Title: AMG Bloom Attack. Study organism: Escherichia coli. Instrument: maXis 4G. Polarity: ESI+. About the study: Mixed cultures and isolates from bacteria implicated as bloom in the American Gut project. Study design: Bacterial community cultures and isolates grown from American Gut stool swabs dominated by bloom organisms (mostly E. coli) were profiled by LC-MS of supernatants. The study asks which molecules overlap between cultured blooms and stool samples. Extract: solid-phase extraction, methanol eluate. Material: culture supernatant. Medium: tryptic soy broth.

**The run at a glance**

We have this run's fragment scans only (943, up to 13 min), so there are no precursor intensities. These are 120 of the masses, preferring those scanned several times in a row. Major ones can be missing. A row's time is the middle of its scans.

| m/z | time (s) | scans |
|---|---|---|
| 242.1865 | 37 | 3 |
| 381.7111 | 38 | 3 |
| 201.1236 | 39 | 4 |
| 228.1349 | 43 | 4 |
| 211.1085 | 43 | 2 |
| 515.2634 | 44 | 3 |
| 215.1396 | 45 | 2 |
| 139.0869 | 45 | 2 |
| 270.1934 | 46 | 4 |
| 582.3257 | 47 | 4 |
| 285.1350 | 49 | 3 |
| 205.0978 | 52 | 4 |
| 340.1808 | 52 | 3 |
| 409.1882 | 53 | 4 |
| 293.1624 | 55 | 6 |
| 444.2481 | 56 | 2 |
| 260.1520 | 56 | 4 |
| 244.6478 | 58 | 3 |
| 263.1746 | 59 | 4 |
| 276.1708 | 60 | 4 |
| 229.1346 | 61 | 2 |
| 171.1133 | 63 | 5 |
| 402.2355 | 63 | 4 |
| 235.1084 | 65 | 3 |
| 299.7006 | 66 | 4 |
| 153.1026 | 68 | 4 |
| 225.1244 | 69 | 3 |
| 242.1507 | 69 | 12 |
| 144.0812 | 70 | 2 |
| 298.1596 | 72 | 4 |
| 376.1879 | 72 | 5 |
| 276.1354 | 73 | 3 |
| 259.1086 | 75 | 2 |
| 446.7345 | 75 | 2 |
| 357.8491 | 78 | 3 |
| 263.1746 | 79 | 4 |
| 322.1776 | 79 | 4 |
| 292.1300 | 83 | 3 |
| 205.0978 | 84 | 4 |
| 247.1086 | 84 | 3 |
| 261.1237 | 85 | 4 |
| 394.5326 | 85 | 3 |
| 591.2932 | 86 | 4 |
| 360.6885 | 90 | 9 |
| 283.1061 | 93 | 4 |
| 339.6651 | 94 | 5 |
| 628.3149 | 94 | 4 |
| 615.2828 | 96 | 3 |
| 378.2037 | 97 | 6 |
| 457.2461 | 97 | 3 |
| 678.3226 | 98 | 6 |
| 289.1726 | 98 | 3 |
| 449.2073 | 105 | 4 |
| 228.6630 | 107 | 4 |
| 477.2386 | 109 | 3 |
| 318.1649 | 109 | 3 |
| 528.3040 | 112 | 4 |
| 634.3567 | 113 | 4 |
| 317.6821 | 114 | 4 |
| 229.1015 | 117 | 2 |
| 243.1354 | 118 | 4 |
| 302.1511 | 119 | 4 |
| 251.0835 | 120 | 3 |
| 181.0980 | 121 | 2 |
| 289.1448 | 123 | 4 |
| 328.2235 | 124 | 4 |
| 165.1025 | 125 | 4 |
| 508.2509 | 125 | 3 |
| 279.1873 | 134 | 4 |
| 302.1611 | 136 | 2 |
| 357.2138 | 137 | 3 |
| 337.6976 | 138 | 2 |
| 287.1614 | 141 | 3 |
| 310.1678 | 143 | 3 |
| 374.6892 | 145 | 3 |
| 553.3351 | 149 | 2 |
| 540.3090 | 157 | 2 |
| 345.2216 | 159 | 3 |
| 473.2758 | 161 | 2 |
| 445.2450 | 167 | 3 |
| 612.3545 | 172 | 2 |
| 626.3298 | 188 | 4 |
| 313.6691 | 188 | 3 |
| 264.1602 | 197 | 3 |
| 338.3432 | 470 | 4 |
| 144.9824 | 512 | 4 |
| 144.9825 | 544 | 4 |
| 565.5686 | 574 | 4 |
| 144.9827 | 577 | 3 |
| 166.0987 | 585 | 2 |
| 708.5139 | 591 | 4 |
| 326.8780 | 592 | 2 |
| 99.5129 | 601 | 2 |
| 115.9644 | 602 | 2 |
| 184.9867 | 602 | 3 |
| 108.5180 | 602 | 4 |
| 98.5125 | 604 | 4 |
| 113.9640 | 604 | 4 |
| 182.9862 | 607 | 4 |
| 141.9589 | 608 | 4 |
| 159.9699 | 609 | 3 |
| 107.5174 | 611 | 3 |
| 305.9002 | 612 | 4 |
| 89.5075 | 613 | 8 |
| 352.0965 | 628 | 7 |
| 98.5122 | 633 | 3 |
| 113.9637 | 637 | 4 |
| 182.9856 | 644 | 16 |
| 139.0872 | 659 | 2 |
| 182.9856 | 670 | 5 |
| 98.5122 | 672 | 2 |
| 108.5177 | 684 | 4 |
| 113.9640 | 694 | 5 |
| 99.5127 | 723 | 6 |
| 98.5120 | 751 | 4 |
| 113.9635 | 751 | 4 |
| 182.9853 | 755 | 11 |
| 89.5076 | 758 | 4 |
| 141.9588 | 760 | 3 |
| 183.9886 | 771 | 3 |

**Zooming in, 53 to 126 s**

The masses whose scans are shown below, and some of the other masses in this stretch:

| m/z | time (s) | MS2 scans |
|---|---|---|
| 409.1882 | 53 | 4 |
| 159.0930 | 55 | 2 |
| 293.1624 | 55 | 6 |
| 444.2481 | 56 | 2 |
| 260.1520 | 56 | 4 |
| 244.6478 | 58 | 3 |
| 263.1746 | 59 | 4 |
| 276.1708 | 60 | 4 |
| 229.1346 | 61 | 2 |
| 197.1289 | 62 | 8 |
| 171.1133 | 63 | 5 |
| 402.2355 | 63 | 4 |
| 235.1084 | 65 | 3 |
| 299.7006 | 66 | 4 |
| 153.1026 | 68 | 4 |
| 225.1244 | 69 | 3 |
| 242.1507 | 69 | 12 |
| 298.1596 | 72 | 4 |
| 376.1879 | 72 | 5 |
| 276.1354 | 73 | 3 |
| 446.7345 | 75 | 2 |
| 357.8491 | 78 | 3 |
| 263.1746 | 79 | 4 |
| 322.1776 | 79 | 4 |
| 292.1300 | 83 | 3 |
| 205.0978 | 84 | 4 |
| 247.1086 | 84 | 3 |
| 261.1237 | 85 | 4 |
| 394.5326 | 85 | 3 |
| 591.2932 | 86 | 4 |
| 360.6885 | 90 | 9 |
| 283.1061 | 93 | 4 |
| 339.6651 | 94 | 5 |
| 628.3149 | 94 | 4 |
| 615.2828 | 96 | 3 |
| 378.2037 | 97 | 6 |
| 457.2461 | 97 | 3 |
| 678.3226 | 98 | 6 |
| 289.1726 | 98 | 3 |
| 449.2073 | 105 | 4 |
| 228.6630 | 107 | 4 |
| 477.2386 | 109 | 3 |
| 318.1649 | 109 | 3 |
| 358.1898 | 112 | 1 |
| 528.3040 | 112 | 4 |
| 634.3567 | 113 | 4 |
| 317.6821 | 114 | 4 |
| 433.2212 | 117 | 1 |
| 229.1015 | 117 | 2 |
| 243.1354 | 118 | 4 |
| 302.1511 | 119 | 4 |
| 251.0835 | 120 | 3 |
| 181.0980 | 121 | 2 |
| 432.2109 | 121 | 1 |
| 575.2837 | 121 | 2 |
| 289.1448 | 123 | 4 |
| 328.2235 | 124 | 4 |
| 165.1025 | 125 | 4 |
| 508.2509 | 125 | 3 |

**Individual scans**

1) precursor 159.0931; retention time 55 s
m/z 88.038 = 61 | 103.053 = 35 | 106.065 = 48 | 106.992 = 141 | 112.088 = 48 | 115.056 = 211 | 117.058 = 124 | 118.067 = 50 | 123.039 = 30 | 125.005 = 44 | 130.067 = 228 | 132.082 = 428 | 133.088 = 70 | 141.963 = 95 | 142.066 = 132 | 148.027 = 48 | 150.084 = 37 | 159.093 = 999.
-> The ion is C10H11N2+. This scan alone may not settle the call.

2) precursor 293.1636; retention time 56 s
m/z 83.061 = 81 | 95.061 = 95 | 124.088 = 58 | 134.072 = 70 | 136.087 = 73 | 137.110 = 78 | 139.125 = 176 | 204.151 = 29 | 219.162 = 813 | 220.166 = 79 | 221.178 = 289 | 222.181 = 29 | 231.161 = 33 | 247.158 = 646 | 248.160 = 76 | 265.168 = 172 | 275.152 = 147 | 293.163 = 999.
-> The ion is C14H21N4O3+.

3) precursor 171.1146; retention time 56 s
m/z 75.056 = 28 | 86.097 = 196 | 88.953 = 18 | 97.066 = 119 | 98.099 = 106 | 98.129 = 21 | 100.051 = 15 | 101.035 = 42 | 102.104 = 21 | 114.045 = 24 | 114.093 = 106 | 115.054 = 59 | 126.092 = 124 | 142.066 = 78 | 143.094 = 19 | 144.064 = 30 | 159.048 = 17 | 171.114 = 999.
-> Ion C8H15N2O2+, likely [M+H]+ of C8H14N2O2; structure open. Estimated probability 0.92. Likely class: Carboxylic acids and derivatives. This scan alone may not settle the call.
Annotated peaks:
  75.056 = C2H7N2O+ (loss of C6H8O)
  86.097 = C5H12N+ (loss of C3H3NO2)
  97.066 = C6H9O+ (loss of C2H6N2O)
  101.035 = C3H5N2O2+ (loss of C5H10)
  126.092 = C7H12NO+ (loss of CH3NO)
  171.114 = C8H15N2O2+ (precursor)
Chance of each structure for C8H14N2O2 [M+H]+:
  18% CCC(C)C1NC(=O)CNC1=O
  8% 3-(2-methylpropyl)piperazine-2,5-dione, CC(C)CC1NC(=O)CNC1=O
  5% 3,3-diethylpiperazine-2,5-dione, CCC1(CC)NC(=O)CNC1=O
  69% something else

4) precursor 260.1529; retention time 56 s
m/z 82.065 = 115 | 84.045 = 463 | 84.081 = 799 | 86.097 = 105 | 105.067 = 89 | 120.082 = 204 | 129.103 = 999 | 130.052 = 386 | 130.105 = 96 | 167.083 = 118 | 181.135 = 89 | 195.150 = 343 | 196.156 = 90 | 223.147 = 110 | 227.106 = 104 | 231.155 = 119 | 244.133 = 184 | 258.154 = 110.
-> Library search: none. No confident formula. Fragments with one fitting formula: 129.103 C6H13N2O+, 86.097 C5H12N+, 84.081 C5H10N+, 84.045 C4H6NO+. Possible markers: 84.081 (lysine or pipecolate immonium), 84.045 (glutamate or glutamine fragment).

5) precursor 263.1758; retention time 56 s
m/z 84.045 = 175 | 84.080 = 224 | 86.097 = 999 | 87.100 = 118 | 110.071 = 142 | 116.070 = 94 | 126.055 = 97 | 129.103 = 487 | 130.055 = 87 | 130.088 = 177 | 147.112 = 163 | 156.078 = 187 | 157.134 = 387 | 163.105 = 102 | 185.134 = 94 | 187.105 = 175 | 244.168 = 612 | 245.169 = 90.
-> Ion C15H23N2O2+, likely [M+H]+ of C15H22N2O2; structure open. Estimated probability 0.73.
Annotated peaks:
  84.045 = C4H6NO+ (loss of C11H17NO)
  84.080 = C5H10N+ (loss of C10H13NO2)
  86.097 = C5H12N+ (loss of C10H11NO2)
  116.070 = C5H10NO2+ (loss of C10H13N)
  126.055 = C6H8NO2+ (loss of C9H15N)
  129.103 = C6H13N2O+ (loss of C9H10O)
  147.112 = C6H15N2O2+ (loss of C9H8)
  157.134 = C8H17N2O+ (loss of C7H6O)

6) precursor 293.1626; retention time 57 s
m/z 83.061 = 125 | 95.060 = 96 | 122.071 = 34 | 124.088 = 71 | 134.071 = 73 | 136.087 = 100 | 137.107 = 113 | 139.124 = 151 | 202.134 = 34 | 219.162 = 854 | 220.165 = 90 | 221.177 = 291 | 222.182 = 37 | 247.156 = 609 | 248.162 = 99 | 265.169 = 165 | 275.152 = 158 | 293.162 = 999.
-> The ion is C14H21N4O3+. Estimated probability 0.99.
Annotated peaks:
  83.061 = C4H7N2+
  95.060 = C5H7N2+ (loss of C9H14N2O3)
  134.071 = C7H8N3+ (loss of C7H13NO3)
  136.087 = C7H10N3+ (loss of C7H11NO3)
  137.107 = C8H13N2+ (loss of C6H8N2O3)
  139.124 = C8H15N2+ (loss of C6H6N2O3)
  202.134 = C12H16N3+ (loss of C2H5NO3)
  221.177 = C12H21N4+ (loss of C2O3)
  247.156 = C13H19N4O+ (loss of CH2O2)
  275.152 = C14H19N4O2+ (loss of H2O)
  293.162 = C14H21N4O3+ (precursor)
Chance of each structure for C14H20N4O3 [M+H]+:
  10% CC(C)CC1NC=CN(C(Cc2cnc[nH]2)C(=O)O)C1=O (in silico)
  90% something else

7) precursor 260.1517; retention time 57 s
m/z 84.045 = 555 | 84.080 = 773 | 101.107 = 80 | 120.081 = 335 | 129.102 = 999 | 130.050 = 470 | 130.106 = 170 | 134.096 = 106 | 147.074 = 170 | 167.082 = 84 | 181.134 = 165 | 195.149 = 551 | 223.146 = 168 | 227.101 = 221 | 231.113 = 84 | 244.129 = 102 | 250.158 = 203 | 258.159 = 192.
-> Best ion formula, uncertain: C12H22NO5+. This spectrum alone may not be enough to confirm it.

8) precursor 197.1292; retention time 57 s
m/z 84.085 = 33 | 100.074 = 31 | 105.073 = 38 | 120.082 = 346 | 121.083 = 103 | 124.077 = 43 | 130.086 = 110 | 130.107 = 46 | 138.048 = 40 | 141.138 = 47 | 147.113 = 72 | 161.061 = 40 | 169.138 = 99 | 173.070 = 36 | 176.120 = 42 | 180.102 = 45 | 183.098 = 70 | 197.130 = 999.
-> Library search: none. No confident formula. Mass differences fit NH3 to 180.102. Fragments with one fitting formula: 141.138 C8H17N2+.

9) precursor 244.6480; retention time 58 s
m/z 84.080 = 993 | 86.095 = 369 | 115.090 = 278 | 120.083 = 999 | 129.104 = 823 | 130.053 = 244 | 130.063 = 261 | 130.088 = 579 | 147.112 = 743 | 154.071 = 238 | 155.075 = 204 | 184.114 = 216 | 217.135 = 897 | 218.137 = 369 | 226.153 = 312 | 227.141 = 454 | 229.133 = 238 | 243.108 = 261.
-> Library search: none. No confident formula.

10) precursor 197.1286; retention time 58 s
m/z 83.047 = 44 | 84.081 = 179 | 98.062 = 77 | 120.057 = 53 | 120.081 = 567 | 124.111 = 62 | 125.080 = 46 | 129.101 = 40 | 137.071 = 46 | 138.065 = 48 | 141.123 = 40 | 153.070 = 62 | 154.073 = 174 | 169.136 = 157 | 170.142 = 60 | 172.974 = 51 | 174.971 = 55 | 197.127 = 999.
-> Best ion formula, uncertain: C10H17N2O2+. Estimated probability 0.82.
Annotated peaks:
  83.047 = C5H7O+ (loss of C5H10N2O)
  84.081 = C5H10N+ (loss of C5H7NO2)
  120.081 = C8H10N+ (loss of C2H7NO2)
  124.111 = C8H14N+ (loss of C2H3NO2)
  129.101 = C6H13N2O+ (loss of C4H4O)
  137.071 = C7H9N2O+ (loss of C3H8O)
  197.127 = C10H17N2O2+ (precursor)

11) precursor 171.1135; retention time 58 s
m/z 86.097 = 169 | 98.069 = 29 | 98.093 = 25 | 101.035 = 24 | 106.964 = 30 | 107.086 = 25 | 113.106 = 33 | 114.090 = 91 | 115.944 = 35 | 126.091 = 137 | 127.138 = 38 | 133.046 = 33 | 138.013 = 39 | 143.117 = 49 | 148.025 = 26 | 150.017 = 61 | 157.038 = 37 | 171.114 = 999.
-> The ion is C8H15N2O2+. Estimated probability 0.97.
Annotated peaks:
  86.097 = C5H12N+ (loss of C3H3NO2)
  101.035 = C3H5N2O2+ (loss of C5H10)
  113.106 = C6H13N2+ (loss of C2H2O2)
  114.090 = C6H12NO+ (loss of C2H3NO)
  126.091 = C7H12NO+ (loss of CH3NO)
  143.117 = C7H15N2O+ (loss of CO)
  171.114 = C8H15N2O2+ (precursor)

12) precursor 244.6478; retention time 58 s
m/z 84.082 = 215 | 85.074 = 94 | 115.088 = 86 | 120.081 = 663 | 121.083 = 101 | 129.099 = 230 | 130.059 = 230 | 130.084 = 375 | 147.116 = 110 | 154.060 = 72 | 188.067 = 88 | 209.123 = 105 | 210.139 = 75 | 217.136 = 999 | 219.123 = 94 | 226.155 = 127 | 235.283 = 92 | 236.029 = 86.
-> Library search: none. No confident formula.

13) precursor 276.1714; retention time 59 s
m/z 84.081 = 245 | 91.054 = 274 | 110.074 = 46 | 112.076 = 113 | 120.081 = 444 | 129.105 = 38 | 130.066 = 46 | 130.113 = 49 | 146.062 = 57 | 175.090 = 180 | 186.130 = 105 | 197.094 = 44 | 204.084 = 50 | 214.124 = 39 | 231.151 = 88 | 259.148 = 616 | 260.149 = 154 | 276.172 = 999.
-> The ion is C15H22N3O2+. Estimated probability 1.00.
Annotated peaks:
  84.081 = C5H10N+ (loss of C10H12N2O2)
  91.054 = C7H7+ (loss of C8H15N3O2)
  112.076 = C6H10NO+ (loss of C9H12N2O)
  120.081 = C8H10N+ (loss of C7H12N2O2)
  130.066 = C9H8N+ (loss of C6H14N2O2)
  214.124 = C14H16NO+ (loss of CH6N2O)
  231.151 = C14H19N2O+ (loss of CH3NO)
  276.172 = C15H22N3O2+ (precursor)
Chance of each structure for C15H21N3O2 [M+H]+:
  41% 3-(4-aminobutyl)-6-benzylpiperazine-2,5-dione, NCCCCC1NC(=O)C(Cc2ccccc2)NC1=O
  59% something else

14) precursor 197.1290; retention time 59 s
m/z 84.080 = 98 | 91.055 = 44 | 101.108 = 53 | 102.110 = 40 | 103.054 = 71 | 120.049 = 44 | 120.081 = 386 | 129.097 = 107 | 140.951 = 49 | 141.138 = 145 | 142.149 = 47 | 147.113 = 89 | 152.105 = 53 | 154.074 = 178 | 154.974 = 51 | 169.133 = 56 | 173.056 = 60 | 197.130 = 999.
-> Best ion formula, uncertain: C10H17N2O2+. Estimated probability 0.73.
Annotated peaks:
  84.080 = C5H10N+ (loss of C5H7NO2)
  91.055 = C7H7+ (loss of C3H10N2O2)
  101.108 = C5H13N2+ (loss of C5H4O2)
  103.054 = C8H7+
  120.081 = C8H10N+ (loss of C2H7NO2)
  141.138 = C8H17N2+ (loss of C2O2)
  147.113 = C6H15N2O2+ (loss of C4H2)
  152.105 = C9H14NO+ (loss of CH3NO)
  169.133 = C9H17N2O+ (loss of CO)
  197.130 = C10H17N2O2+ (precursor)

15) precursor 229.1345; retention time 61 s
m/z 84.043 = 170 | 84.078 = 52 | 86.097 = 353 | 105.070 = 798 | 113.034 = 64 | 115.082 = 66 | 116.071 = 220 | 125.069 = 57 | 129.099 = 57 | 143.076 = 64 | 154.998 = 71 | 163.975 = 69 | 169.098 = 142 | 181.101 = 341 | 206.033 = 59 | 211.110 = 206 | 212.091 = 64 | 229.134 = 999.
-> Best ion formula, uncertain: C14H17N2O+. This scan alone may not settle the call. Estimated probability 0.70.
Annotated peaks:
  84.043 = C4H6NO+ (loss of C10H11N)
  86.097 = C5H12N+ (loss of C9H5NO)
  105.070 = C8H9+ (loss of C6H8N2O)
  229.134 = C14H17N2O+ (precursor)

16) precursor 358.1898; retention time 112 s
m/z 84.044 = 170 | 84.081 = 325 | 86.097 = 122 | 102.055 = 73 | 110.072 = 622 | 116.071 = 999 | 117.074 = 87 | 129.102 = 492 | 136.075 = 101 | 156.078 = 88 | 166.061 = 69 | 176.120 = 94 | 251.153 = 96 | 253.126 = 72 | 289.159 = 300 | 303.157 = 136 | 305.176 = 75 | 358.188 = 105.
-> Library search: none. No confident formula. Fragments with one fitting formula: 116.071 C5H10NO2+, 102.055 C4H8NO2+, 86.097 C5H12N+, 84.081 C5H10N+. Possible markers: 84.081 (lysine or pipecolate immonium).

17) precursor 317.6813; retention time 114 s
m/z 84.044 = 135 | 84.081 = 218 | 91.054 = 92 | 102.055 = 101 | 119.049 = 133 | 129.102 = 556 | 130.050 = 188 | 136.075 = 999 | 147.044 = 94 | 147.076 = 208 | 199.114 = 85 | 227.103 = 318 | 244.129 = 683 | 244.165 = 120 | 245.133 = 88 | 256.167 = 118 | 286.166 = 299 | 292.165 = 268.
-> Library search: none. No confident formula. Fragments with one fitting formula: 102.055 C4H8NO2+, 84.081 C5H10N+. Possible markers: 84.081 (lysine or pipecolate immonium).

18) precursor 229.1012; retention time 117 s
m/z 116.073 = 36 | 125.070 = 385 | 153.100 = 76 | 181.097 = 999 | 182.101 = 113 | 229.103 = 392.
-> Tentatively cyclo(methionylpropyl), CSCCC1NC(=O)C2CCCN2C1=O or a related isomer (C10H16N2O2S, [M+H]+). Estimated probability 0.57.
Annotated peaks:
  125.070 = C6H9N2O+ (loss of C4H8OS)
  153.100 = C8H13N2O+ (loss of C2H4OS)
  181.097 = C9H13N2O2+ (loss of CH4S)

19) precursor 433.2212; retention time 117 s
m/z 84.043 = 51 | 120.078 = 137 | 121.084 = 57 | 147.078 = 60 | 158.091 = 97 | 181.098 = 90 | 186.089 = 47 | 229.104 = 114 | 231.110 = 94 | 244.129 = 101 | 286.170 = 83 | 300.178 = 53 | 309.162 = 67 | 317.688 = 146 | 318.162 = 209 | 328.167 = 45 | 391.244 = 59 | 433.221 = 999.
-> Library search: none. No confident formula.

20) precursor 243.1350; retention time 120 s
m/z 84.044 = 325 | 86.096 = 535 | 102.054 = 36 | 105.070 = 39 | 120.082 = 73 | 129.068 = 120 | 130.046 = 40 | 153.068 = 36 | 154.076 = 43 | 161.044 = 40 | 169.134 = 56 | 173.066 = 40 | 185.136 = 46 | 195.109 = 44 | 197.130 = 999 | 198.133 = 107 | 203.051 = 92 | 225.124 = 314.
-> The ion is C11H19N2O4+. This scan alone may not settle the call.

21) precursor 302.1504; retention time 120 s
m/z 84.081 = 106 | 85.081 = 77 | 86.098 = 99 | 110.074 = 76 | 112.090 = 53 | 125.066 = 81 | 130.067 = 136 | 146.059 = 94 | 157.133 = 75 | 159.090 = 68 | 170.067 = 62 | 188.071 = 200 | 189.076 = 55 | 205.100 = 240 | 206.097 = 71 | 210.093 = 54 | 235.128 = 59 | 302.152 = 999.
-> Best ion formula, uncertain: C16H20N3O3+. Estimated probability 0.58.
Annotated peaks:
  84.081 = C5H10N+
  146.059 = C9H8NO+ (loss of C7H12N2O2)
  159.090 = C10H11N2+ (loss of C6H9NO3)
  188.071 = C11H10NO2+ (loss of C5H10N2O)
  206.097 = C15H12N+
  302.152 = C16H20N3O3+ (precursor)
Chance of each structure for C16H19N3O3 [M+H]+:
  31% prolyltryptophan, O=C(O)C(Cc1c[nH]c2ccccc12)NC(=O)C1CCCN1
  69% something else

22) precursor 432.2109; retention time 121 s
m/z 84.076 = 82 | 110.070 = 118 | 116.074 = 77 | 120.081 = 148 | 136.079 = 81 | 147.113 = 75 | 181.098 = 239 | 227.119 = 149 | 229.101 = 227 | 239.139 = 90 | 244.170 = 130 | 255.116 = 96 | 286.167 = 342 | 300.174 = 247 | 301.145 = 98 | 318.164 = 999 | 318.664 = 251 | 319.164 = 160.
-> Best ion formula, uncertain: C20H31N3NaO6+. This spectrum alone may not be enough to confirm it. Estimated probability 0.52.
Annotated peaks:
  120.081 = C8H10N+
  227.119 = C14H15N2O+
  229.101 = C18H13+
  244.170 = C16H22NO+ (loss of C4H9N2NaO5)
  301.145 = C18H21O4+

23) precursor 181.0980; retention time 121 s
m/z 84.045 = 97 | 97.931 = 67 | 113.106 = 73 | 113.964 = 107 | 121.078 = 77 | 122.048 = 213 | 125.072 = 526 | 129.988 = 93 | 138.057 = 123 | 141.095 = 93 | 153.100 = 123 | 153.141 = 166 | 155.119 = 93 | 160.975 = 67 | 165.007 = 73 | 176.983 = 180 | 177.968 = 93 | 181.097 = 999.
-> Best ion formula, uncertain: C9H13N2O2+. This scan alone may not settle the call.

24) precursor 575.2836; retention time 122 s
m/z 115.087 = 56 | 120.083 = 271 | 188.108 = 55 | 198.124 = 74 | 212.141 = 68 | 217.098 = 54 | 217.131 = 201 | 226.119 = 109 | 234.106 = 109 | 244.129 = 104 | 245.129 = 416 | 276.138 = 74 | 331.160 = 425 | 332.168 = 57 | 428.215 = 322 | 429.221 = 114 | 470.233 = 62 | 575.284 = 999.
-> [M+H]+ of C27H38N6O8; probably NC(=O)CCC(NC(=O)C1CCCN1C(=O)C1CCCN1C(=O)C(N)Cc1ccccc1)C(=O)NC(CO)C(=O)O or a near isomer. Estimated probability 0.73.
Annotated peaks:
  115.087 = C5H11N2O+
  188.108 = C12H14NO+
  198.124 = C9H16N3O2+
  212.141 = C15H18N+
  217.098 = C12H13N2O2+
  226.119 = C10H16N3O3+
  244.129 = C10H18N3O4+
  245.129 = C14H17N2O2+
  276.138 = C19H18NO+
  331.160 = C13H23N4O6+
  575.284 = C27H39N6O8+ (precursor)

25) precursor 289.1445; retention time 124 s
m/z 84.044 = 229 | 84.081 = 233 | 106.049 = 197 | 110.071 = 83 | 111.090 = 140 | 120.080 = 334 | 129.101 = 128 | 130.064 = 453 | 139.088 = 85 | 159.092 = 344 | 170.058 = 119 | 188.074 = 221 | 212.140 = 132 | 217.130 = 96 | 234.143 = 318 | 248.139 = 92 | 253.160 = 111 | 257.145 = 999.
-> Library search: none. No confident formula. Fragments with one fitting formula: 106.049 C3H8NO3+, 84.081 C5H10N+. Possible markers: 84.081 (lysine or pipecolate immonium).

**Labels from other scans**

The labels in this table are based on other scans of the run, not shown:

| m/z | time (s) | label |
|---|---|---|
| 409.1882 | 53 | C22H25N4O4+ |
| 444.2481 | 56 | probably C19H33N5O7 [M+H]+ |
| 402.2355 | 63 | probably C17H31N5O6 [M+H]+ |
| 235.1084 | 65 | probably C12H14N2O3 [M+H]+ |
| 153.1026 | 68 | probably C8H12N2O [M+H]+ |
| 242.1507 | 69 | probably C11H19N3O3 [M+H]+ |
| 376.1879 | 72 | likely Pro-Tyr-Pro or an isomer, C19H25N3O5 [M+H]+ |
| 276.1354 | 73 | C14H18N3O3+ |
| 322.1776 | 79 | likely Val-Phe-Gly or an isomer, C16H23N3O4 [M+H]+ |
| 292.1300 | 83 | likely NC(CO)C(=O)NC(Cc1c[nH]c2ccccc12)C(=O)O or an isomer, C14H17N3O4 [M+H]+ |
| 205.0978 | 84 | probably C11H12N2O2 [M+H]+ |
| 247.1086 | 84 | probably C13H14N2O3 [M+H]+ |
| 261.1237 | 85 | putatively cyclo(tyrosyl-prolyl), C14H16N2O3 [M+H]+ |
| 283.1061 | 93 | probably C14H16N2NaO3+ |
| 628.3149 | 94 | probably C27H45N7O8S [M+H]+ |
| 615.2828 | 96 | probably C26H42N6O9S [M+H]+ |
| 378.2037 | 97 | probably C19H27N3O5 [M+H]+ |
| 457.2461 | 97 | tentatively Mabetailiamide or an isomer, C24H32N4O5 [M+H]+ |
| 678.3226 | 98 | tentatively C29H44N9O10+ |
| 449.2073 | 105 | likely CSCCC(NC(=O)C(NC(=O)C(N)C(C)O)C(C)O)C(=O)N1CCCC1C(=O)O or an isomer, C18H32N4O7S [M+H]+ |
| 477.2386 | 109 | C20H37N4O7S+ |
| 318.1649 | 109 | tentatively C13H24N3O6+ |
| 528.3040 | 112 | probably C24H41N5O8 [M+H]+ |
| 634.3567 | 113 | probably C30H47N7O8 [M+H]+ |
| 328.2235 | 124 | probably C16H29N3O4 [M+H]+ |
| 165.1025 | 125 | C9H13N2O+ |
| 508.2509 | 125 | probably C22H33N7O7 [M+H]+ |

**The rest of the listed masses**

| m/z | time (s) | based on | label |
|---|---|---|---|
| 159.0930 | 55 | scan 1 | probably C10H11N2+ |
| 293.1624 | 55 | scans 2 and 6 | probably C14H21N4O3+ |
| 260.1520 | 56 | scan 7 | tentatively C12H22NO5+ |
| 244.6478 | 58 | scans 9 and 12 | not assigned |
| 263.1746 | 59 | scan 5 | probably C15H22N2O2 [M+H]+ |
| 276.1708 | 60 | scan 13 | C15H22N3O2+ |
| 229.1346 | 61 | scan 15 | tentatively C14H17N2O+ |
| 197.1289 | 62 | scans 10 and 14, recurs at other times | tentatively C10H17N2O2+ (perhaps background, or a peak's tail) |
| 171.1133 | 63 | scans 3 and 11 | probably C8H14N2O2 [M+H]+ |
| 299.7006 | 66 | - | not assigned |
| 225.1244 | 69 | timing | probably [M+H-NH3]+ of the molecule that gives 242.1507 (C11H19N3O3) |
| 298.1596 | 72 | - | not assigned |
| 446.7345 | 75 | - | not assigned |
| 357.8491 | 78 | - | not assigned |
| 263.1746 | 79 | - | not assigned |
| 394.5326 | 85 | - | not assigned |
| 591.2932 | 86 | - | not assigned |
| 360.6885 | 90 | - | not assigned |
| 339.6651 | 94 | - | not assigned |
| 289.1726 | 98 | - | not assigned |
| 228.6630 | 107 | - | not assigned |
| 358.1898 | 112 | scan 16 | not assigned |
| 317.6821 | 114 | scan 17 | not assigned |
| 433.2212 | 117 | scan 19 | not assigned |
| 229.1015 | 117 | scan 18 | tentatively cyclo(methionylpropyl) or an isomer, C10H16N2O2S [M+H]+ |
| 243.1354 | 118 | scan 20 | probably C11H19N2O4+ |
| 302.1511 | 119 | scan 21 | tentatively C16H20N3O3+ |
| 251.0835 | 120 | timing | probably [M+Na]+ of the molecule that gives 229.1015 (tentatively cyclo(methionylpropyl) or an isomer) |
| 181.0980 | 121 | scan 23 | tentatively C9H13N2O2+ |
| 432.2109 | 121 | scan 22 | tentatively C20H31N3NaO6+ |
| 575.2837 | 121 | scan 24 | likely NC(=O)CCC(NC(=O)C1CCCN1C(=O)C1CCCN1C(=O)C(N)Cc1ccccc1)C(=O)NC(CO)C(=O)O or an isomer, C27H38N6O8 [M+H]+ |
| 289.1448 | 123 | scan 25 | not assigned |

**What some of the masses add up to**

- At 69 s, 2 masses probably come from one molecule, C11H19N3O3: 242.1507 [M+H]+ and 225.1244 [M+H-NH3]+.
- At 117 s, 2 masses probably come from one molecule, tentatively cyclo(methionylpropyl) or an isomer (C10H16N2O2S): 229.1015 [M+H]+ and 251.0835 [M+Na]+.